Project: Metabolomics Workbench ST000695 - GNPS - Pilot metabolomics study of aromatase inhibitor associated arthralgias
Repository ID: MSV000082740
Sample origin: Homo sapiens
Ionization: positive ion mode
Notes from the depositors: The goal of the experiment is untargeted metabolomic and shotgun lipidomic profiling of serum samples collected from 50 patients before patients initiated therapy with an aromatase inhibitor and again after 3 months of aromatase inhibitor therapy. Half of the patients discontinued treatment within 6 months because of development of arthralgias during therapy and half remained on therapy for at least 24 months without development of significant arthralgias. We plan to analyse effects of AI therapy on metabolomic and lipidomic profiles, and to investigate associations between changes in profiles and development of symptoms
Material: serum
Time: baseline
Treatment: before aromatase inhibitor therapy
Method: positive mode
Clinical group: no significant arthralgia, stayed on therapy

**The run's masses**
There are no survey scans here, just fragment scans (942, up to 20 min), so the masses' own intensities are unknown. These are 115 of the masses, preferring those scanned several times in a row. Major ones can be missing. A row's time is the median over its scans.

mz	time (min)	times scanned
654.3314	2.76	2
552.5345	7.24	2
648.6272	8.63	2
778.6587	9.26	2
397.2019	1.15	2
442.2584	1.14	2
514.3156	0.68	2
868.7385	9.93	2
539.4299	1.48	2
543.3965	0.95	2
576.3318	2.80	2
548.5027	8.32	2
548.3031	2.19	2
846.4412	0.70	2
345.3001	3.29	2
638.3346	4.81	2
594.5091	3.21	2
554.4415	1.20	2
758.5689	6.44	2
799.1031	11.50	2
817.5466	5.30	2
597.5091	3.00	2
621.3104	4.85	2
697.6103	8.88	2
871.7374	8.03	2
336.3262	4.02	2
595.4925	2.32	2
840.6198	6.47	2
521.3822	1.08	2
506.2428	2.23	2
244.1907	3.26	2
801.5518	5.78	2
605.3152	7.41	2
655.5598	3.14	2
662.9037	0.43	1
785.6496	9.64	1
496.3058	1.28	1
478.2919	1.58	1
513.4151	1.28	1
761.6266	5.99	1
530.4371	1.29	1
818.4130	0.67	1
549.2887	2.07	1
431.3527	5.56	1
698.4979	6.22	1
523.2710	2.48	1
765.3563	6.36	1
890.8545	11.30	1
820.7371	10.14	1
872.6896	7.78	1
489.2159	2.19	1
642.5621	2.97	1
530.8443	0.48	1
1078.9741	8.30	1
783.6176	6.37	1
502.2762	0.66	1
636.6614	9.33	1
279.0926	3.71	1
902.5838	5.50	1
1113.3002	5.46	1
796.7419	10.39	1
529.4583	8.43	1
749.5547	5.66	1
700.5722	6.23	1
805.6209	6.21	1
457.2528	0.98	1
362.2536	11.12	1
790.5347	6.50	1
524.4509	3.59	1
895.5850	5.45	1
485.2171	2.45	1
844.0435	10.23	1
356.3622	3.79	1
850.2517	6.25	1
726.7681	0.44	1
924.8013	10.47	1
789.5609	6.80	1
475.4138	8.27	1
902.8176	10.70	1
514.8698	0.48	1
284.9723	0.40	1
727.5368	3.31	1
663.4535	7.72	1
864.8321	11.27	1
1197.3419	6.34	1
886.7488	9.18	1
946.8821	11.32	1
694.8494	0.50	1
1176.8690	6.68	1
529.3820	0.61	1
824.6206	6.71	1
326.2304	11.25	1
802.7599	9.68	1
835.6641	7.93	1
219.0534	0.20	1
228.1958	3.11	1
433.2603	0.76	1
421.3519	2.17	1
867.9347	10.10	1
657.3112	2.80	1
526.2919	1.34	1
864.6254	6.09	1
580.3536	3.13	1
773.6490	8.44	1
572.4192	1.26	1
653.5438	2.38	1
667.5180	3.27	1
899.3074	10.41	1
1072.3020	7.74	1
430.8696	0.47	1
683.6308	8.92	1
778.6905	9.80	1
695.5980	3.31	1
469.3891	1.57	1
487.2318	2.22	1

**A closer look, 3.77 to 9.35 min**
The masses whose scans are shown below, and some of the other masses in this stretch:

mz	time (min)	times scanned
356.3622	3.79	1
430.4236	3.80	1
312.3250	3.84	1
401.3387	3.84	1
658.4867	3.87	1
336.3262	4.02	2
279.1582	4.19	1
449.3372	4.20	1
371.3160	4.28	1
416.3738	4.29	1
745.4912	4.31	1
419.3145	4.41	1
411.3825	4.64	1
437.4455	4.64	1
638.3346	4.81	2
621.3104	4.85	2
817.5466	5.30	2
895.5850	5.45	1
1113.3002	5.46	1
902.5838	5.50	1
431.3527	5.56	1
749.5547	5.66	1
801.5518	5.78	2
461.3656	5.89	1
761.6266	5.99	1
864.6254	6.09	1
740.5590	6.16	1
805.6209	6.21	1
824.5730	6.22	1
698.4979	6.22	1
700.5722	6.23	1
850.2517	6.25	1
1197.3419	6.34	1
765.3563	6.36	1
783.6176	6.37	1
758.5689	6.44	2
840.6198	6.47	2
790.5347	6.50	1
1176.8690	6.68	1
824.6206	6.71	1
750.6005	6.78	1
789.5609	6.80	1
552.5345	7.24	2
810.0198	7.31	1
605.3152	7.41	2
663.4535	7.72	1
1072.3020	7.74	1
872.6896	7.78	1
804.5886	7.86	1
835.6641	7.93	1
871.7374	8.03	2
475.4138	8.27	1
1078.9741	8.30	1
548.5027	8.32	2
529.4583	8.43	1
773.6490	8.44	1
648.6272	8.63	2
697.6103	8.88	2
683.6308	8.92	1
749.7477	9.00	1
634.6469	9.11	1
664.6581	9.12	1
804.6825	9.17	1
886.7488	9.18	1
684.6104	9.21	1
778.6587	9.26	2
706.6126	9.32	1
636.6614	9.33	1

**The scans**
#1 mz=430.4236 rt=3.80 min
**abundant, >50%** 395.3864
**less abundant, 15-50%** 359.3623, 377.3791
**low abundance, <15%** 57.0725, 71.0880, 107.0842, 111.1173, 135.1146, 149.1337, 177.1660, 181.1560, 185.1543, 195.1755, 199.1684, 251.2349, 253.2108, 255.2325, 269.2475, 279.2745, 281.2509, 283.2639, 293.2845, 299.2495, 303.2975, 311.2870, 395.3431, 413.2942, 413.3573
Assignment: Mass differences fit H2O + NH3 to 395.3864. Candidate ion formulas, none certain: C26H56NO3+, score 0.14. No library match.

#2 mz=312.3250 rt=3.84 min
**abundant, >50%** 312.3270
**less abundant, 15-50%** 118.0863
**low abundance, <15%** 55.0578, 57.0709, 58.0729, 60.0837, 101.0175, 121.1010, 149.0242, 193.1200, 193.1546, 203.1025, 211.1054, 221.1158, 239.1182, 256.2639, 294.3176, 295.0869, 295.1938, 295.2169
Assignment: Mass differences fit C4H8 to 256.2639. Small ions: 57.0709 C4H9+. No confident formula. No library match.

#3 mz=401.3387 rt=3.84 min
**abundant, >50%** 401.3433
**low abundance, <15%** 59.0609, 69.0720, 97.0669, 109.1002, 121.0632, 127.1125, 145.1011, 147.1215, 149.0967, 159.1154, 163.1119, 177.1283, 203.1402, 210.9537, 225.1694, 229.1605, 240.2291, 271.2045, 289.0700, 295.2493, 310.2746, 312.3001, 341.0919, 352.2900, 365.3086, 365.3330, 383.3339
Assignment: Composition C27H45O2+; not identified further. This scan alone may not settle the call.

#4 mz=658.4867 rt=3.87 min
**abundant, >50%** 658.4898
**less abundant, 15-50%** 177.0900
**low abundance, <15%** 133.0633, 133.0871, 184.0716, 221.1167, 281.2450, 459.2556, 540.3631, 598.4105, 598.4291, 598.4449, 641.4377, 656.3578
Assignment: Candidate ion formulas, none certain: C34H69NNaO9+, score 0.10. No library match.

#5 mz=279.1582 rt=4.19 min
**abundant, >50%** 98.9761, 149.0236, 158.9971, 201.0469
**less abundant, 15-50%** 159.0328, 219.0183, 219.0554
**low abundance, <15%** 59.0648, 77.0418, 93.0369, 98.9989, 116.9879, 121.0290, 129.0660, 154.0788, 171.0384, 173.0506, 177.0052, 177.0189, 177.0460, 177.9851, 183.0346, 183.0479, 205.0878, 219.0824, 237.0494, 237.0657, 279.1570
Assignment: Tentative composition C16H23O4+. Possibly formed in the source. Much of the strong signal is not assigned to this ion.

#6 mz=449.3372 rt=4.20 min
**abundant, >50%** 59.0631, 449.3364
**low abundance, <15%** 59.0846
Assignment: Tentative composition C26H45N2O4+. Another ion of the same compound would help confirm this.

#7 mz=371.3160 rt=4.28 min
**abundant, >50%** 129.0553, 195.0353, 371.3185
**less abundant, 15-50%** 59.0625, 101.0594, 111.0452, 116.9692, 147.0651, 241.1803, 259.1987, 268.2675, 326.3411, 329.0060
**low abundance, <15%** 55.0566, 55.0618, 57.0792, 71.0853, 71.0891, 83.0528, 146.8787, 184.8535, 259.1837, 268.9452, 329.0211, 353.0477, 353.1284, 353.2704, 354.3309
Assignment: Likely Di(2-ethylhexyl) adipate, CCCCC(CC)COC(=O)CCCCC(=O)OCC(CC)CCCC (C22H42O4, [M+H]+).

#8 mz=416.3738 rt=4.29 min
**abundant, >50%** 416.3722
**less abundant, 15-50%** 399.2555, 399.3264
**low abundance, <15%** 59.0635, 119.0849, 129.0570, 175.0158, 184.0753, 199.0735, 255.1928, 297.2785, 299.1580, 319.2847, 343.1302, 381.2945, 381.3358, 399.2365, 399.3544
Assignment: Mass differences fit H2O + NH3 to 381.3358. Small ions: 119.0849 C9H11+. No confident formula. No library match.

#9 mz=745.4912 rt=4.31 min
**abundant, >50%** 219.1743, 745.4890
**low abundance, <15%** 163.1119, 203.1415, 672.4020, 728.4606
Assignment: [M+NH4]+ of C44H61N3O6; best candidate, uncertain: CC(C)(C)c1cc(Cn2c(=O)n(Cc3cc(C(C)(C)C)c(O)c(C(C)(C)C)c3)c(=O)n(Cc3cc(C(C)(C)C)c(O)c(C(C)(C)C)c3)c2=O)ccc1O. Likely class: Benzene and substituted derivatives.
Ranked candidates for C44H61N3O6 [M+NH4]+: CC(C)(C)c1cc(Cn2c(=O)n(Cc3cc(C(C)(C)C)c(O)c(C(C)(C)C)c3)c(=O)n(Cc3cc(C(C)(C)C)c(O)c(C(C)(C)C)c3)c2=O)ccc1O (0.67); other (0.33)
Peak formulas, by exact mass: m/z 745.4890 precursor; m/z 728.4606 C44H62N3O6+ (loss of NH3); m/z 219.1743 C15H23O+; m/z 163.1119 C11H15O+

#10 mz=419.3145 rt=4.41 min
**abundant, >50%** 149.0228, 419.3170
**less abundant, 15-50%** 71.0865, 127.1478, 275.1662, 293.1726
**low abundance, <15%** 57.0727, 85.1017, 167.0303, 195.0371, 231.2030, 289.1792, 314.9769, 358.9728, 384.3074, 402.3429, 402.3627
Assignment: Ion C26H43O4+, likely [M+H]+ of C26H42O4; structure open. Likely class: Benzene and substituted derivatives. This scan alone may not settle the call.
Ranked candidates for C26H42O4 [M+H]+: Diisononyl phthalate, CC(C)CCCCCCOC(=O)c1ccccc1C(=O)OCCCCCCC(C)C (0.20); Octyl decyl phthalate, CCCCCCCCCCOC(=O)c1ccccc1C(=O)OCCCCCCCC (0.05); Dinonyl phthalate, CCCCCCCCCOC(=O)c1ccccc1C(=O)OCCCCCCCCC (0.05); bis(4,5-dimethylheptyl) benzene-1,2-dicarboxylate, CCC(C)C(C)CCCOC(=O)c1ccccc1C(=O)OCCCC(C)C(C)CC (0.03); Bis(3,5,5-trimethylhexyl) phthalate, CC(CCOC(=O)c1ccccc1C(=O)OCCC(C)CC(C)(C)C)CC(C)(C)C (0.03); other (0.64)
Peak formulas, by exact mass: m/z 419.3170 precursor; m/z 149.0228 C8H5O3+; m/z 127.1478 C9H19+; m/z 85.1017 C6H13+; m/z 71.0865 C5H11+

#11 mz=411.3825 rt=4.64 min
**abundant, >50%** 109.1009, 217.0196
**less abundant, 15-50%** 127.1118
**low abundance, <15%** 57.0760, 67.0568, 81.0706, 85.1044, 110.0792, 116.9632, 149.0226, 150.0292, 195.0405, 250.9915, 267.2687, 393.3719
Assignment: Tentative composition C26H51O3+.
Peak formulas, by exact mass: m/z 393.3719 C26H49O2+ (loss of H2O); m/z 267.2687 C18H35O+; m/z 127.1118 C8H15O+; m/z 109.1009 C8H13+; m/z 81.0706 C6H9+

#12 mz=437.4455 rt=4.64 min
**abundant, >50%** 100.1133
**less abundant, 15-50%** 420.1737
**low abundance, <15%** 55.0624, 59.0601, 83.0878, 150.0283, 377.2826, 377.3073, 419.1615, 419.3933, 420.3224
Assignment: Tentative composition C28H57N2O+. This scan alone may not settle the call.

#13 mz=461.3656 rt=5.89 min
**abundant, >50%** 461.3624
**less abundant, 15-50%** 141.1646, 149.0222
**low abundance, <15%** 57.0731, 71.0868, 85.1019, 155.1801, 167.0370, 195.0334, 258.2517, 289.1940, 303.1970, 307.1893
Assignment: Small ions: 155.1801 C11H23+, 141.1646 C10H21+, 85.1019 C6H13+. No confident formula. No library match.

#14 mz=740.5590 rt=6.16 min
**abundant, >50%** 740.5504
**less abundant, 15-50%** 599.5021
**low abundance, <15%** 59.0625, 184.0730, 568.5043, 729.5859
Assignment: Lipid: PC O-34:4 (C42H78NO7P, [M+H]+).
Peak formulas, by exact mass: m/z 599.5021 C39H67O4+; m/z 184.0730 C5H15NO4P+

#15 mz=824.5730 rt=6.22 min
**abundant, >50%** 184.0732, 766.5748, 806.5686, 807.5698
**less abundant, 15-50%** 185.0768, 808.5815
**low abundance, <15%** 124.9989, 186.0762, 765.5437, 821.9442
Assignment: Composition C46H83NO9P+; not identified further.
Peak formulas, by exact mass: m/z 806.5686 C46H81NO8P+ (loss of H2O); m/z 766.5748 C44H81NO7P+ (loss of C2H2O2); m/z 765.5437 C44H78O8P+ (loss of C2H5NO); m/z 184.0732 C5H15NO4P+

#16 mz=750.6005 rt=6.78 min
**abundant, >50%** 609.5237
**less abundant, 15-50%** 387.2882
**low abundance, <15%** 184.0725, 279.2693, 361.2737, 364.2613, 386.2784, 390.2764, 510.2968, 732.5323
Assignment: Candidate ion formulas, none certain: C41H85NO8P+, score 0.79; C48H80NO5+, score 0.12. If right, neutral C41H84NO8P, [M+H]+. If C41H85NO8P+: fragments: 609.5237 C34H74O6P+, 390.2764 C20H41NO4P+, 387.2882 C25H39O3+, 364.2613 C18H39NO4P+, 361.2737 C23H37O3+, 184.0725 C5H15NO4P+. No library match.

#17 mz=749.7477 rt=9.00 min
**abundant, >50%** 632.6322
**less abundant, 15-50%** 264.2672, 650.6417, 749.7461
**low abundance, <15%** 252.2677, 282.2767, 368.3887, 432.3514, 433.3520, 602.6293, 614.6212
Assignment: Lipid Cer 48:2;O2 (C48H93NO3, [M+NH4]+); chains and positions are not fixed.
Peak formulas, by exact mass: m/z 749.7461 precursor; m/z 650.6417 C42H84NO3+ (loss of C6H13N); m/z 632.6322 C42H82NO2+; m/z 264.2672 C18H34N+

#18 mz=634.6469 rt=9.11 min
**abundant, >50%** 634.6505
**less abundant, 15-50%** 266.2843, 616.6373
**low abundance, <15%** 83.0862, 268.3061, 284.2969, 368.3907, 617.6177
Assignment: Composition C42H84NO2+; not identified further.
Peak formulas, by exact mass: m/z 634.6505 precursor; m/z 616.6373 C42H82NO+ (loss of H2O); m/z 368.3907 C24H50NO+; m/z 266.2843 C18H36N+

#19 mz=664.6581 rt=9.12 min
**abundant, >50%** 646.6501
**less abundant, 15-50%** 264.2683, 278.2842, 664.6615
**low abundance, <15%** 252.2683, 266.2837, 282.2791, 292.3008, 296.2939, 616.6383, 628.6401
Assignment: Ion C43H86NO3+, likely [M+H]+ of C43H85NO3; structure open.
Peak formulas, by exact mass: m/z 664.6615 precursor; m/z 646.6501 C43H84NO2+ (loss of H2O); m/z 628.6401 C43H82NO+ (loss of 2 H2O); m/z 278.2842 C19H36N+; m/z 264.2683 C18H34N+

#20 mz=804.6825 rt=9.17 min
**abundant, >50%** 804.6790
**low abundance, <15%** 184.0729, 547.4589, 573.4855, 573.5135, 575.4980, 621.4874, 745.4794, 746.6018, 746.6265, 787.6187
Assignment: Level 3: PC O-38:0 | C46H94NO7P | [M+H]+.
Peak formulas, by exact mass: m/z 804.6790 precursor; m/z 746.6018 C42H85NO7P+ (loss of C4H10); m/z 621.4874 C34H70O7P+; m/z 184.0729 C5H15NO4P+

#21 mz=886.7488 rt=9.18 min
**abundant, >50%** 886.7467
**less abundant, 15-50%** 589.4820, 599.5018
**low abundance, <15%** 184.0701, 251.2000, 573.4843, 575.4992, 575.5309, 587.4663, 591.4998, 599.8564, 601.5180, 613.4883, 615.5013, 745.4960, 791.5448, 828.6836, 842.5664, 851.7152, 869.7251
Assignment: Tentative composition C55H100NO7+.
Peak formulas, by exact mass: m/z 886.7467 precursor; m/z 869.7251 C55H97O7+ (loss of NH3); m/z 615.5013 C39H67O5+; m/z 601.5180 C39H69O4+; m/z 599.5018 C39H67O4+; m/z 591.4998 C37H67O5+; m/z 589.4820 C37H65O5+; m/z 587.4663 C37H63O5+

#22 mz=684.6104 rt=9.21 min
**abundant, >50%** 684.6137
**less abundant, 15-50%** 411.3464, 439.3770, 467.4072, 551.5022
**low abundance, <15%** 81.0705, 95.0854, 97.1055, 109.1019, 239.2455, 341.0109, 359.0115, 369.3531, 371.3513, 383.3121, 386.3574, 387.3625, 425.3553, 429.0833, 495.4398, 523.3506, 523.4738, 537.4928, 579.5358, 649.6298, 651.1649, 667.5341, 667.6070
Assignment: [M+NH4]+ of TG 38:0, C41H78O6 (rule-based lipid annotation).
Peak formulas, by exact mass: m/z 684.6137 precursor; m/z 551.5022 C35H67O4+; m/z 523.4738 C33H63O4+; m/z 495.4398 C31H59O4+; m/z 467.4072 C29H55O4+; m/z 439.3770 C27H51O4+; m/z 411.3464 C25H47O4+; m/z 369.3531 C27H45+

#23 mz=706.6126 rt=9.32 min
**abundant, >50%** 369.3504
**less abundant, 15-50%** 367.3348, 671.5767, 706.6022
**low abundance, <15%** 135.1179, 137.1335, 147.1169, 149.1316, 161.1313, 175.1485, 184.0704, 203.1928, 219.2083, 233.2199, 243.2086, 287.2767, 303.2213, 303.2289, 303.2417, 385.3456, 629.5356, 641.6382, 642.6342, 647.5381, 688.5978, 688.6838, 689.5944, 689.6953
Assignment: Lipid CE 20:4;O (C47H76O3, [M+NH4]+); chains and positions are not fixed.
Peak formulas, by exact mass: m/z 671.5767 C47H75O2+ (loss of H2O + NH3); m/z 647.5381 C44H71O3+ (loss of C3H9N); m/z 385.3456 C27H45O+; m/z 369.3504 C27H45+; m/z 367.3348 C27H43+

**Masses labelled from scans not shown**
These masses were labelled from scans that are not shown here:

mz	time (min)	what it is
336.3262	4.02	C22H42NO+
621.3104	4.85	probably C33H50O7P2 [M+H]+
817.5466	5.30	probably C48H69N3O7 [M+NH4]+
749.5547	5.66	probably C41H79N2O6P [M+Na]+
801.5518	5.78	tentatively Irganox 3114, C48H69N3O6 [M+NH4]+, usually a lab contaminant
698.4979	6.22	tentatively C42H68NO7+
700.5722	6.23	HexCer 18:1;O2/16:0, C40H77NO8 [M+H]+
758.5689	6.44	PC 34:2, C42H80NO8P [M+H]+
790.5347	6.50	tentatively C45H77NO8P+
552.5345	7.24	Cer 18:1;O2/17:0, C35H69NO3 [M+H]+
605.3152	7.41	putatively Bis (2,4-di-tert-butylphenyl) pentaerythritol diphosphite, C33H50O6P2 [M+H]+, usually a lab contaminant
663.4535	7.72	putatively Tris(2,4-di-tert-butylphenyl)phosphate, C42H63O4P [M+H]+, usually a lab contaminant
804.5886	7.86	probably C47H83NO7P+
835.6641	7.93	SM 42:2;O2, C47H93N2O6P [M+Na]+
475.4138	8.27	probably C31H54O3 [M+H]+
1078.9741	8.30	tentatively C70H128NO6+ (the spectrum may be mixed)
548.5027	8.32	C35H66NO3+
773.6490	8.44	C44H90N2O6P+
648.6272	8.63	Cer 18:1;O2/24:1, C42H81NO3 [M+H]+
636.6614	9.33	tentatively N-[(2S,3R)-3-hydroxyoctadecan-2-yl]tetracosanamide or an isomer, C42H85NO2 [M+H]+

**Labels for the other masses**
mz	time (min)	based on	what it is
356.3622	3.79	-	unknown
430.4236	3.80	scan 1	unknown
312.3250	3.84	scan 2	unknown
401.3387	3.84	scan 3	probably C27H45O2+
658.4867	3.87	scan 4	unknown
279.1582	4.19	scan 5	tentatively C16H23O4+ (the spectrum may be mixed)
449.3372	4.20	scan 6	tentatively C26H45N2O4+
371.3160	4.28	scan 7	likely Di(2-ethylhexyl) adipate, C22H42O4 [M+H]+, usually a lab contaminant
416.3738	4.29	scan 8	unknown
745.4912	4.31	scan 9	tentatively CC(C)(C)c1cc(Cn2c(=O)n(Cc3cc(C(C)(C)C)c(O)c(C(C)(C)C)c3)c(=O)n(Cc3cc(C(C)(C)C)c(O)c(C(C)(C)C)c3)c2=O)ccc1O, C44H61N3O6 [M+NH4]+, usually a lab contaminant
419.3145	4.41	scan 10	probably C26H42O4 [M+H]+
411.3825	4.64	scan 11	tentatively C26H51O3+
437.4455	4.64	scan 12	tentatively C28H57N2O+
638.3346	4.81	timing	probably [M+NH4]+ of the molecule that gives 621.3104 (C33H50O7P2)
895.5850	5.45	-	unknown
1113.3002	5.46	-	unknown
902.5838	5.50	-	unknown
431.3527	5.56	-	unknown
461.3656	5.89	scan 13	unknown
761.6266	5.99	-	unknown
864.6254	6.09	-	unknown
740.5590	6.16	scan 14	PC O-34:4, C42H78NO7P [M+H]+
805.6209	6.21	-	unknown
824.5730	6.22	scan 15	C46H83NO9P+
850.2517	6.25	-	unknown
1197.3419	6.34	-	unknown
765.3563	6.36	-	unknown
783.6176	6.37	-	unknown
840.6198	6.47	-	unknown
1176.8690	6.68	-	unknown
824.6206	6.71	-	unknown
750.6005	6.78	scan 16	unknown
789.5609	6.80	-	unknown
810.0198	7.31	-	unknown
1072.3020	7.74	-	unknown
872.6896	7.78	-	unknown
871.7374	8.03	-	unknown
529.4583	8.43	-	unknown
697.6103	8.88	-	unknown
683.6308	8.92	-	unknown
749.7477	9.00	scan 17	Cer 48:2;O2, C48H93NO3 [M+NH4]+
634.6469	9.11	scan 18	C42H84NO2+
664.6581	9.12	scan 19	probably C43H85NO3 [M+H]+
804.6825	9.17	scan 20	PC O-38:0, C46H94NO7P [M+H]+
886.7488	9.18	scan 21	tentatively C55H100NO7+
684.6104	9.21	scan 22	TG 38:0, C41H78O6 [M+NH4]+
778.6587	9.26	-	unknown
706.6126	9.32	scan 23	CE 20:4;O, C47H76O3 [M+NH4]+

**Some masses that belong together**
- At 4.85 min, 2 masses probably come from one molecule, C33H50O7P2: 621.3104 [M+H]+ and 638.3346 [M+NH4]+.